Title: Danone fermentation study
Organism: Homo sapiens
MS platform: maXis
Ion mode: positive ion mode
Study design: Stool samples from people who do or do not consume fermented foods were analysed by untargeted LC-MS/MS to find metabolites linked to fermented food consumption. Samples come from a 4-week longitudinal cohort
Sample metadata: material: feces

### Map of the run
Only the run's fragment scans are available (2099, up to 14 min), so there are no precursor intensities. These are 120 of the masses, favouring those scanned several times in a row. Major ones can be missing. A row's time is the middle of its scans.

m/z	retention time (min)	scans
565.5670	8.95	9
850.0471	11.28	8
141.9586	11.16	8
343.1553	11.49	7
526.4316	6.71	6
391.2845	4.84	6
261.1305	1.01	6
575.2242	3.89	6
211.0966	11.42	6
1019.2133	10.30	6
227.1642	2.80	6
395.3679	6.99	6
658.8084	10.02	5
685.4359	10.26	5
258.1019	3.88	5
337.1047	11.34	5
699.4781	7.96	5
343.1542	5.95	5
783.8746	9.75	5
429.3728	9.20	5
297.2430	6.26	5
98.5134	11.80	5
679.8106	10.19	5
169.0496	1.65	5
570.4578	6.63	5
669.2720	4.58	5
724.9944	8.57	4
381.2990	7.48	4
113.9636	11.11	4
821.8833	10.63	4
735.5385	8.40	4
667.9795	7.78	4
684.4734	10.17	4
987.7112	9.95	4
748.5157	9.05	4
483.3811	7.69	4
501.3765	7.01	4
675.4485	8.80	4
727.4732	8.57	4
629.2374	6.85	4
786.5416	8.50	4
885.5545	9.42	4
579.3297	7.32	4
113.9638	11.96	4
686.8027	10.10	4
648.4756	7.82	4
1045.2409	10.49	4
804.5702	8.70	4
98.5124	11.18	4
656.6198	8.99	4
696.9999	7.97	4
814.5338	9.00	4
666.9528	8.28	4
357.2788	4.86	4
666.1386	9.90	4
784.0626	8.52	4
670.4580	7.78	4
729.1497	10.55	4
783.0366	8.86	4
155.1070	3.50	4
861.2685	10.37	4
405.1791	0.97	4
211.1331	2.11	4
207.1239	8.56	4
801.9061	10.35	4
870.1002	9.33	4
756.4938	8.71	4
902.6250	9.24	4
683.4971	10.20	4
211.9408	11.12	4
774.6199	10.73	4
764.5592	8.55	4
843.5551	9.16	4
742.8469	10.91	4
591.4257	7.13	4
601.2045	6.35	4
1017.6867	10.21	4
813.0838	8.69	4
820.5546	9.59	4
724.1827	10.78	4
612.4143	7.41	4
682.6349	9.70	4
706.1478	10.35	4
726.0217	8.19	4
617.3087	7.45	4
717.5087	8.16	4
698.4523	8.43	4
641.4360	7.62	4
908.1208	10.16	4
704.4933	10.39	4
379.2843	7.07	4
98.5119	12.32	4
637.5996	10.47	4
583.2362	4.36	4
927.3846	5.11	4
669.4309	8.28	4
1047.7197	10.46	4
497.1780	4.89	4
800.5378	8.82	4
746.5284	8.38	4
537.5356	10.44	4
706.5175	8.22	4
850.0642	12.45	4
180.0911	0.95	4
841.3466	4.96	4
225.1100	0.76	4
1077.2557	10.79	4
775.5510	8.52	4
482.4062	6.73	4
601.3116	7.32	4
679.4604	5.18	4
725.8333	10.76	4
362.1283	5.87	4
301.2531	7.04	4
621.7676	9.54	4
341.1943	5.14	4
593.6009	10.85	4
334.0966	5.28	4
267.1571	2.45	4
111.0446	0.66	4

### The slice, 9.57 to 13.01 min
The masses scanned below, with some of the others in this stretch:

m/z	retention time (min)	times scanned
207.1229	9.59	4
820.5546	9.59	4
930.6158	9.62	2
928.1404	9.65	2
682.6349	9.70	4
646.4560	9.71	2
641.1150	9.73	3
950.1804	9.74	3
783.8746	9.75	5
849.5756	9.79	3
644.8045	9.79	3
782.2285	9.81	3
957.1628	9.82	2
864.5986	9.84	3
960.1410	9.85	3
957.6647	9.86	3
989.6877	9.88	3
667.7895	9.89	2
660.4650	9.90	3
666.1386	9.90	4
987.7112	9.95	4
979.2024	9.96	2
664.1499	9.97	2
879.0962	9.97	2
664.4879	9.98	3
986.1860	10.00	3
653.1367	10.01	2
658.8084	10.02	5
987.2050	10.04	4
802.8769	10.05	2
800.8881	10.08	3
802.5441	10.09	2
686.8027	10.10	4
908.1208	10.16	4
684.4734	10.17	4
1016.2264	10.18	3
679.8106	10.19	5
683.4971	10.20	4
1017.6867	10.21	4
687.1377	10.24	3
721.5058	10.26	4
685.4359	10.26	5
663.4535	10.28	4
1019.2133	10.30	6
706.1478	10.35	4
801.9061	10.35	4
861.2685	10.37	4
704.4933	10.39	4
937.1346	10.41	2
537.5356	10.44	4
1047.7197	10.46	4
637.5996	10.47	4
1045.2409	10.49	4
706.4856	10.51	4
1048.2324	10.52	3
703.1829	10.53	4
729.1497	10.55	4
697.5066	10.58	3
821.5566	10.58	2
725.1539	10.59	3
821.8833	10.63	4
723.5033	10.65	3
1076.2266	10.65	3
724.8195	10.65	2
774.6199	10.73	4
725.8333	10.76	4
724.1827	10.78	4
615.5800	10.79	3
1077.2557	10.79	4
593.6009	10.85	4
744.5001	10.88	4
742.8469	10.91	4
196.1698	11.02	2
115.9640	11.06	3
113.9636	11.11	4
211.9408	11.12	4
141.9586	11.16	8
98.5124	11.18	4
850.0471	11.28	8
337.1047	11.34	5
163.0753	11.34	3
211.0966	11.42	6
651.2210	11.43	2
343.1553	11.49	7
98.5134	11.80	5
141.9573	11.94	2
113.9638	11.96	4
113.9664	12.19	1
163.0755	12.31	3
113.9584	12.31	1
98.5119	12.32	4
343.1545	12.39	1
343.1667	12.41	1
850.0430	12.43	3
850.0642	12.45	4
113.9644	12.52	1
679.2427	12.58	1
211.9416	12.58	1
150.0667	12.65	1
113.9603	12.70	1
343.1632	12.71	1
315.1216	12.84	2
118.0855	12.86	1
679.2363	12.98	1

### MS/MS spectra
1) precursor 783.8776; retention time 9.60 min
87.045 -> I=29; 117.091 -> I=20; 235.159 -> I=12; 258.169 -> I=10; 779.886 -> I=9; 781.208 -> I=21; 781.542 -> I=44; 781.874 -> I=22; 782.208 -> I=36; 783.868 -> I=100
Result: By mass alone: 117.091 C6H13O2+, 87.045 C4H7O2+. No formula scored well. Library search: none.

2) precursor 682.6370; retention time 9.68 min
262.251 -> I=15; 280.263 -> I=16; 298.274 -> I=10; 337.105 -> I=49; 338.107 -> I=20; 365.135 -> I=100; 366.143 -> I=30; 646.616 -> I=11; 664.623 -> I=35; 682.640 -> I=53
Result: Mass differences fit H2O to 664.623, 2 H2O to 646.616. No formula scored well. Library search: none.

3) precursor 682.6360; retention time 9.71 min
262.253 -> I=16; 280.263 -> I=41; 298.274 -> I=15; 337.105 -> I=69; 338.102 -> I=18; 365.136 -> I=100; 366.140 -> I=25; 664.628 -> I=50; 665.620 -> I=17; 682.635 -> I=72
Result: Composition C42H84NO5+; not identified further.

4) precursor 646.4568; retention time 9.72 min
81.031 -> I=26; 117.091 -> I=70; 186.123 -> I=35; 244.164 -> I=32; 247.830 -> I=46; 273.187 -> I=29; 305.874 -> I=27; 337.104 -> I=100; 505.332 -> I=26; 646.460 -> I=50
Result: No formula scored well. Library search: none.

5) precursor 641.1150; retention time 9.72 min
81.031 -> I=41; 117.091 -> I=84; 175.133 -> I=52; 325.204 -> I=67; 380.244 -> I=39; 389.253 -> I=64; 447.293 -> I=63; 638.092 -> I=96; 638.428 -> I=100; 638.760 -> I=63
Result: Best ion formula, uncertain: C30H25O16+. A better scan would help confirm this. Much of the strong signal is not assigned to this ion.

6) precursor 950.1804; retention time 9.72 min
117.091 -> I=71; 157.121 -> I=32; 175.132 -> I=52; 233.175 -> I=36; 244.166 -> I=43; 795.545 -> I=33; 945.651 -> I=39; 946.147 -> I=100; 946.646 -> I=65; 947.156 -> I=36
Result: By mass alone: 117.091 C6H13O2+. No formula scored well. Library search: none.

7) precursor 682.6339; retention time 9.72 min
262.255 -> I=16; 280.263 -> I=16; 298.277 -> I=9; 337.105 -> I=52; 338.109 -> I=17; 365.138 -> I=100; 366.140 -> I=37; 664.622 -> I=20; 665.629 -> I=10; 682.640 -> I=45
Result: Mass differences fit H2O to 664.622. Composition C42H84NO5+; not identified further.

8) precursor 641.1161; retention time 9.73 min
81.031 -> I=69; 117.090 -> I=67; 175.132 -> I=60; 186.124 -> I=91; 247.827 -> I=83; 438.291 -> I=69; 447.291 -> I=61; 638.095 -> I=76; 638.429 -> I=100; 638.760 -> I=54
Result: Best ion formula, uncertain: C30H25O16+. A better scan would help confirm this. Much of the strong signal is not assigned to this ion.

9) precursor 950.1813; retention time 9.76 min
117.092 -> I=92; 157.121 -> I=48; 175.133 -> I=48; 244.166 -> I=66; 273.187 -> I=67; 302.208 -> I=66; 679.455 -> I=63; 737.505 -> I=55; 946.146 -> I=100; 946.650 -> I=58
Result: By mass alone: 117.092 C6H13O2+. No formula scored well. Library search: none.

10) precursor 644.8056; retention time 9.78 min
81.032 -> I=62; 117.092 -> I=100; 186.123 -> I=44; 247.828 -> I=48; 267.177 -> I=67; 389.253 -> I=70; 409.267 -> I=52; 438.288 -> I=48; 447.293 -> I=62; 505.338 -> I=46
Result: By mass alone: 117.092 C6H13O2+. No formula scored well. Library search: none.

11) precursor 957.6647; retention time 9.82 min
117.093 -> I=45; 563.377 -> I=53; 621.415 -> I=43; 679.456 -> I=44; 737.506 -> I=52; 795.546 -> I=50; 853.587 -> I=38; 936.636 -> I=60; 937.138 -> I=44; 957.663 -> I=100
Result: No formula scored well. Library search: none.

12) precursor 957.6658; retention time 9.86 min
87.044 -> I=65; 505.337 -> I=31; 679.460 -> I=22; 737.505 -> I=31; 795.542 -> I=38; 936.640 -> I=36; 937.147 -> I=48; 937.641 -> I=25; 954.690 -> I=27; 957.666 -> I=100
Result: By mass alone: 87.044 C4H7O2+. No formula scored well. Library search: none.

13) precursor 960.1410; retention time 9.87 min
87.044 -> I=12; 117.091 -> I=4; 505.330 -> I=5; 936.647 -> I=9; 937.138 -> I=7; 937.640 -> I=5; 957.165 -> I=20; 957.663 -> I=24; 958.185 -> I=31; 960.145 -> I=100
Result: By mass alone: 117.091 C6H13O2+, 87.044 C4H7O2+. No formula scored well. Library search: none.

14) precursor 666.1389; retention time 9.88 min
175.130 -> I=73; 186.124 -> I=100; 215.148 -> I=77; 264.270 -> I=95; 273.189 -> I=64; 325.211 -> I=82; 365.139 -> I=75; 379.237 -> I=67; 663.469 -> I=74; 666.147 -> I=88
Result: Reads as inorganic or metal-containing ion. A better scan would help confirm this.

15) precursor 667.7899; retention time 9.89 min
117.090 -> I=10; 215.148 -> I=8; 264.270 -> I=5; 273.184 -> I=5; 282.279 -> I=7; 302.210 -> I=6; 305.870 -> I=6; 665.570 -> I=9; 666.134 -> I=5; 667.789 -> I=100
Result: Reads as inorganic or metal-containing ion. A better scan would help confirm this.

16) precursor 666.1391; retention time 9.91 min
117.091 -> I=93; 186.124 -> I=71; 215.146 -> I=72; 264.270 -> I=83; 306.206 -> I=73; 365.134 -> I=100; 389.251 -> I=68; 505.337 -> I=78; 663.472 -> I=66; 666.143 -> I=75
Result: Reads as inorganic or metal-containing ion. A better scan would help confirm this.

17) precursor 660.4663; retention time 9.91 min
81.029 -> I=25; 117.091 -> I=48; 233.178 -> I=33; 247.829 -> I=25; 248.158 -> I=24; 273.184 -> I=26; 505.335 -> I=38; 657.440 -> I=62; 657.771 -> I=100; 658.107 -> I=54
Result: By mass alone: 117.091 C6H13O2+. No formula scored well. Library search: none.

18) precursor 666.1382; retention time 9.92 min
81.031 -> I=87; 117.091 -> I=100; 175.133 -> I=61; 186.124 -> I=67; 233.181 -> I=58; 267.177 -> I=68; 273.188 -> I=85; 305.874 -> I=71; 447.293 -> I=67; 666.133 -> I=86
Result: Reads as inorganic or metal-containing ion. A better scan would help confirm this.

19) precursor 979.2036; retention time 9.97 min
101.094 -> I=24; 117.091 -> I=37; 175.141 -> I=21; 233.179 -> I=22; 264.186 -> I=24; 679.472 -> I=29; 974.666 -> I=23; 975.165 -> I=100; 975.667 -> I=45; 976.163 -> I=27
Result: By mass alone: 117.091 C6H13O2+. No formula scored well. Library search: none.

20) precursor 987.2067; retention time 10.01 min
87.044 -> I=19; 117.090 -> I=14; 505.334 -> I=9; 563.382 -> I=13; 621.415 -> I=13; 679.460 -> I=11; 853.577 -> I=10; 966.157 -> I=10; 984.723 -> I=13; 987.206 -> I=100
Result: By mass alone: 87.044 C4H7O2+. No formula scored well. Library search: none.

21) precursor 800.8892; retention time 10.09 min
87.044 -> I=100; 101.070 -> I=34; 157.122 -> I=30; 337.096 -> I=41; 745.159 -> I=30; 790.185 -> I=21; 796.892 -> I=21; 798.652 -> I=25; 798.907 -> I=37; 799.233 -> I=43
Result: By mass alone: 101.070 C4H9N2O+, 87.044 C4H7O2+. No formula scored well. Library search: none.

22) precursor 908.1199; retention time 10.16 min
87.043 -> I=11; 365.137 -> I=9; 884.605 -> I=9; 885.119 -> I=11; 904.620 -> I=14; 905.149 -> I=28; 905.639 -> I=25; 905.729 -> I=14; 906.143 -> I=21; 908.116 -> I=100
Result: By mass alone: 87.043 C4H7O2+. No formula scored well. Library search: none.

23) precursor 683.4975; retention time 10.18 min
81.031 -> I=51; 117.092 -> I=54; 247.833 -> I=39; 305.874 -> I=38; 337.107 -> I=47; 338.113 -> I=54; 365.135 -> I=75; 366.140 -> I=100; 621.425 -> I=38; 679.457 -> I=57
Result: No formula scored well. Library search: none.

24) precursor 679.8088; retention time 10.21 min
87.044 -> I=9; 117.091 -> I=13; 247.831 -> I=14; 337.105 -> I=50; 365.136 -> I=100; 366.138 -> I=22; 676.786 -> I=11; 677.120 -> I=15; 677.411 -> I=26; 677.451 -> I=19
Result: By mass alone: 117.091 C6H13O2+, 87.044 C4H7O2+. No formula scored well. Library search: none.

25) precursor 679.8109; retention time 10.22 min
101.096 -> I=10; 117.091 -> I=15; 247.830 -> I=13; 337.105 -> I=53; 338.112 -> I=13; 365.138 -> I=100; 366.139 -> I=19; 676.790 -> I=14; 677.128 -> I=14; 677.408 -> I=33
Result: By mass alone: 117.091 C6H13O2+. No formula scored well. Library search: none.

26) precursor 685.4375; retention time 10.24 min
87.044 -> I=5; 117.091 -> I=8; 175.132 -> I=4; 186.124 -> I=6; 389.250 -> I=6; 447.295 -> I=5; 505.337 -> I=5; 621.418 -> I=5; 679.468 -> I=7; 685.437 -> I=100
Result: Best ion formula, uncertain: C42H63NaO4P+. This ion alone may not settle the call.

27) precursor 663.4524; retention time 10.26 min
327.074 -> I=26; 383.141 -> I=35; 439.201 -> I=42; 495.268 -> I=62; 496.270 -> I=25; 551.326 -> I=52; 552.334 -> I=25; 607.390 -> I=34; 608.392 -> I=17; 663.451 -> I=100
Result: C42H63O4P, seen as [M+H]+. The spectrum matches Tris(2,4-di-tert-butylphenyl)phosphate, CC(C)(C)c1ccc(OP(=O)(Oc2ccc(C(C)(C)C)cc2C(C)(C)C)Oc2ccc(C(C)(C)C)cc2C(C)(C)C)c(C(C)(C)C)c1 (MSI level 2).

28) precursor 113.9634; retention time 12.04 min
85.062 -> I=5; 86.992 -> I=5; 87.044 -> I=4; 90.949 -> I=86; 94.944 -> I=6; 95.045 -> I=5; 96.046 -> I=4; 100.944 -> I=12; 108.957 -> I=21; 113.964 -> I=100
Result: Likely iron adduct ion: FeC2H4NO+. A better scan would help confirm this.

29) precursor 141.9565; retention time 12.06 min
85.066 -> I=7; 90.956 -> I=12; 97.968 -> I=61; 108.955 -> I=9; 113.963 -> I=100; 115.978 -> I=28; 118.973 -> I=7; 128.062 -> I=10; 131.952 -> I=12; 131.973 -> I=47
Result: Reads as inorganic or metal-containing ion.

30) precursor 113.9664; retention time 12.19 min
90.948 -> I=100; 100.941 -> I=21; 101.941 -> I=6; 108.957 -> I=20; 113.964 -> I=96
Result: Reads as inorganic or metal-containing ion. A better scan would help confirm this.

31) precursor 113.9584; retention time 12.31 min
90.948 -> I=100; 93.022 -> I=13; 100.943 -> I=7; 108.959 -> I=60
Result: Reads as inorganic or metal-containing ion. A better scan would help confirm this.

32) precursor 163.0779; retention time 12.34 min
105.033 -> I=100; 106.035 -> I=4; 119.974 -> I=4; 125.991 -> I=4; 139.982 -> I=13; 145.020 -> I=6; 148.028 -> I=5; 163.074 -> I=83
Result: Ion C10H11O2+, likely [M+H]+ of C10H10O2; structure open.
Structure candidates for C10H10O2 [M+H]+, most likely first: Allyl benzoate, C=CCOC(=O)c1ccccc1 18%; Benzoylacetone, CC(=O)CC(=O)c1ccccc1 11%; 1-(7-methoxycyclohepta-1,3,4,6-tetraen-1-yl)ethanone, COC1=CC=C=CC=C1C(C)=O 8%; 1-hexa-1,3,5-triynoxybutan-2-ol, C#CC#CC#COCC(O)CC 7%; cyclopropyl benzoate, O=C(OC1CC1)c1ccccc1 5%; none of these 51%

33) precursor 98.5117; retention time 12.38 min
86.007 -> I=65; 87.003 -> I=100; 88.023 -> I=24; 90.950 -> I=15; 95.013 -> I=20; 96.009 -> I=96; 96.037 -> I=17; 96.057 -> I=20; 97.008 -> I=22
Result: No formula scored well. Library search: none.

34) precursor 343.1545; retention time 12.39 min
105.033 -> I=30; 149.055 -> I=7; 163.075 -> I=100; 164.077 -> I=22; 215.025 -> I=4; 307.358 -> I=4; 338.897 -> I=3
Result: [M+H]+ of C20H22O5; probably Di(propylene glycol) dibenzoate, CC(COCC(C)OC(=O)c1ccccc1)OC(=O)c1ccccc1 or a near isomer. Likely class: Benzene and substituted derivatives. A better scan would help confirm this.
Structure candidates for C20H22O5 [M+H]+, most likely first: Di(propylene glycol) dibenzoate, CC(COCC(C)OC(=O)c1ccccc1)OC(=O)c1ccccc1 35%; 2-(2-benzoyloxypropoxy)propyl benzoate, CC(COC(=O)c1ccccc1)OCC(C)OC(=O)c1ccccc1 8%; 3-(3-benzoyloxypropoxy)propyl benzoate, O=C(OCCCOCCCOC(=O)c1ccccc1)c1ccccc1 7%; 2-(1-benzoyloxypropan-2-yloxy)propyl benzoate, CC(COC(=O)c1ccccc1)OC(C)COC(=O)c1ccccc1 6%; none of these 44%

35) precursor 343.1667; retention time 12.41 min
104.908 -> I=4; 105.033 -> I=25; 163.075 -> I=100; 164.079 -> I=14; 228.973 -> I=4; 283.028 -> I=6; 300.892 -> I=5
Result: Ion C19H23N2O4+, likely [M+H]+ of C19H22N2O4; structure open. A better scan would help confirm this.

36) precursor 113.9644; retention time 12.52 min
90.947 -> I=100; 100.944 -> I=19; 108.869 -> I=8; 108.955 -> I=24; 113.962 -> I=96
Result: Likely iron adduct ion: FeC2H4NO+.

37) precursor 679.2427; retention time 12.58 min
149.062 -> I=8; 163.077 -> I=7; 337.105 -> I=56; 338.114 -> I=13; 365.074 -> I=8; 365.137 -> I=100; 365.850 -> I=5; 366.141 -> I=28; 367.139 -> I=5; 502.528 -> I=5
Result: Best ion formula, uncertain: C35H35N8O5S+. A better scan would help confirm this.
Structure candidates for C35H34N8O5S [M+H]+, most likely first: [C-]#[N+]C(=Cc1cc2c(s1)-c1ccc(N(C)CCOC(=O)NCc3ccc(COc4nc(N)nc5nc[nH]c45)cc3)cc1C2(C)C)C(=O)OC 19%; COC(=O)C(C#N)=Cc1cc2c(s1)-c1ccc(N(C)CCOC(=O)NCc3ccc(COc4nc(N)nc5nc[nH]c45)cc3)cc1C2(C)C 11%; none of these 70%

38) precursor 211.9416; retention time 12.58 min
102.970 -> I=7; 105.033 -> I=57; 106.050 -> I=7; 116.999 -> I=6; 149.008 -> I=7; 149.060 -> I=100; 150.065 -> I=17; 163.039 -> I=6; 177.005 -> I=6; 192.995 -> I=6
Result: No formula scored well. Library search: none.

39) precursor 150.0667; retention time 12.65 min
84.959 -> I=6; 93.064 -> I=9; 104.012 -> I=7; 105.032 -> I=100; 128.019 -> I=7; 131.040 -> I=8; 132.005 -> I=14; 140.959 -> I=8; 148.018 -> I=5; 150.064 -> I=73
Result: Composition C7H8N3O+; not identified further. A better scan would help confirm this.
Structure candidates for C7H7N3O [M+H]+, most likely first: N-diazenylbenzamide, N=NNC(=O)c1ccccc1 15%; none of these 85%

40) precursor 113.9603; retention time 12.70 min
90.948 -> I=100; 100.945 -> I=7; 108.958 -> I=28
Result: Reads as inorganic or metal-containing ion. A better scan would help confirm this.

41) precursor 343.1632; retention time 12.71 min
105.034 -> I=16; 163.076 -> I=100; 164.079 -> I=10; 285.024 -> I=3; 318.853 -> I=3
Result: Best ion formula, uncertain: C19H23N2O4+. A better scan would help confirm this.

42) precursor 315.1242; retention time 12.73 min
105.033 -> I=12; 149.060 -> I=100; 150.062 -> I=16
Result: [M+H]+ of C18H18O5; probably Diethylene glycol dibenzoate, O=C(OCCOCCOC(=O)c1ccccc1)c1ccccc1 or a near isomer.
Structure candidates for C18H18O5 [M+H]+, most likely first: Diethylene glycol dibenzoate, O=C(OCCOCCOC(=O)c1ccccc1)c1ccccc1 42%; none of these 58%

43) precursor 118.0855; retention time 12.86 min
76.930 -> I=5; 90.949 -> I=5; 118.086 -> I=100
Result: Composition C5H12NO2+; not identified further. A better scan would help confirm this.

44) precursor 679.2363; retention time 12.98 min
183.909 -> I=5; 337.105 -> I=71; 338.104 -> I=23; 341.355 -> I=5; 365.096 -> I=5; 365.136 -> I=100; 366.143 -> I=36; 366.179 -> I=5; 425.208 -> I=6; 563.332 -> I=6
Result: Tentative formulas, best first: C34H40NaO13+, score 0.13. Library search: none.

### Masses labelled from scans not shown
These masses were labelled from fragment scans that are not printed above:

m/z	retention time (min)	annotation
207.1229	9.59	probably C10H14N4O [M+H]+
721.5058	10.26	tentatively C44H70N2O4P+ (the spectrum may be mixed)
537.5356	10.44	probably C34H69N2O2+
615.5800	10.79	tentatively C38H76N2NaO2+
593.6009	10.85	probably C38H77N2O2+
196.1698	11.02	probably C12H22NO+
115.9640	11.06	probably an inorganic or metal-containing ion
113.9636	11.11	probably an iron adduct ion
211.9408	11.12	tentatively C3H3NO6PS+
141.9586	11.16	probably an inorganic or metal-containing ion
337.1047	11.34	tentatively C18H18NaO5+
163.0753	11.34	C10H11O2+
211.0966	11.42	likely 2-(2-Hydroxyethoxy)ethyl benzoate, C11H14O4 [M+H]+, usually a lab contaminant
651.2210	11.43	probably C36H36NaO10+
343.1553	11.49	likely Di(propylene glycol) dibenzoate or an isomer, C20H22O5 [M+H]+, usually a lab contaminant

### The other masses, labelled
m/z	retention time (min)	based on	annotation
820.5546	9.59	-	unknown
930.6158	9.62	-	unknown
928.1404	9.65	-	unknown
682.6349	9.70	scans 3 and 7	probably C42H84NO5+
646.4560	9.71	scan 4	unknown
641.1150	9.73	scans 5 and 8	tentatively C30H25O16+ (the spectrum may be mixed)
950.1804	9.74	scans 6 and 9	unknown
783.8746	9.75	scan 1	unknown
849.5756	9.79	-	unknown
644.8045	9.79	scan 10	unknown
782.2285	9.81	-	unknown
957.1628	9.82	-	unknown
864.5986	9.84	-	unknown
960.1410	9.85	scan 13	unknown
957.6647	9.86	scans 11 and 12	unknown
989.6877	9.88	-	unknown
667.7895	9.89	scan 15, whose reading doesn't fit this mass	unknown
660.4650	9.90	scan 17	unknown
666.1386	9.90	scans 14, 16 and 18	probably an inorganic or metal-containing ion
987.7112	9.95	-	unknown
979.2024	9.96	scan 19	unknown
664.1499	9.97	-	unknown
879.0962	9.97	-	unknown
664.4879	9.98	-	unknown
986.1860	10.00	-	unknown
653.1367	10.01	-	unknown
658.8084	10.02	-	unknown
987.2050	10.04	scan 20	unknown
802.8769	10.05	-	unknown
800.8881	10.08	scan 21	unknown
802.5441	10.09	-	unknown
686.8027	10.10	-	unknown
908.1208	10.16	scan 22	unknown
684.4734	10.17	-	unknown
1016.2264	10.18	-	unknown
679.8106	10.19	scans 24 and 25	unknown
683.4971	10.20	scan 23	unknown
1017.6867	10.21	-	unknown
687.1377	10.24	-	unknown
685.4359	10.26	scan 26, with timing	probably [M+Na]+ of the molecule that gives 663.4535 (putatively Tris(2,4-di-tert-butylphenyl)phosphate), usually a lab contaminant
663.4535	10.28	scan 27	putatively Tris(2,4-di-tert-butylphenyl)phosphate, C42H63O4P [M+H]+, usually a lab contaminant
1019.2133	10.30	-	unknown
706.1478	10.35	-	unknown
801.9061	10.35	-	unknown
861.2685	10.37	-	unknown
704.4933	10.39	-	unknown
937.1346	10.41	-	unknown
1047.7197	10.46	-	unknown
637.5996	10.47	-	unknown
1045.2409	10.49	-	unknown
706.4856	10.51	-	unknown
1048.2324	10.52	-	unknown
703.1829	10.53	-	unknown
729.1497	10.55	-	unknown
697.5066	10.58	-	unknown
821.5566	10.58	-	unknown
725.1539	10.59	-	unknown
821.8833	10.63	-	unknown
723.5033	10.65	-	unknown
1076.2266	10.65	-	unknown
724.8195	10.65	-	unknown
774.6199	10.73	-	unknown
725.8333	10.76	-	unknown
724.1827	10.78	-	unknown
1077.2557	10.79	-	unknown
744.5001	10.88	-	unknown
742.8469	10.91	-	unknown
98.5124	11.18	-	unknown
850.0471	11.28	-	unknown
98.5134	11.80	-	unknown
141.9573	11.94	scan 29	probably an inorganic or metal-containing ion
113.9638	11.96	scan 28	probably an iron adduct ion
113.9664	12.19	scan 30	probably an inorganic or metal-containing ion
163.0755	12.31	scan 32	probably C10H10O2 [M+H]+
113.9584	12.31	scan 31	probably an inorganic or metal-containing ion
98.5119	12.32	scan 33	unknown
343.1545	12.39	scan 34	likely Di(propylene glycol) dibenzoate or an isomer, C20H22O5 [M+H]+, usually a lab contaminant
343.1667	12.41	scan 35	probably C19H22N2O4 [M+H]+
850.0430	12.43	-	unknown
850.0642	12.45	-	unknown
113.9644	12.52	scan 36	probably an iron adduct ion
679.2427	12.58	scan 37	tentatively C35H35N8O5S+
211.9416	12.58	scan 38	unknown
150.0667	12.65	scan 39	probably C7H8N3O+
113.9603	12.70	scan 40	probably an inorganic or metal-containing ion
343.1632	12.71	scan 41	tentatively C19H23N2O4+
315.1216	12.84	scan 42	likely Diethylene glycol dibenzoate or an isomer, C18H18O5 [M+H]+, usually a lab contaminant
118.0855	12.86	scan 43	probably C5H12NO2+
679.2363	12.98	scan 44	unknown

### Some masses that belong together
- At 10.28 min, 2 masses probably come from one molecule, putatively Tris(2,4-di-tert-butylphenyl)phosphate (C42H63O4P), usually a lab contaminant: 663.4535 [M+H]+ and 685.4359 [M+Na]+.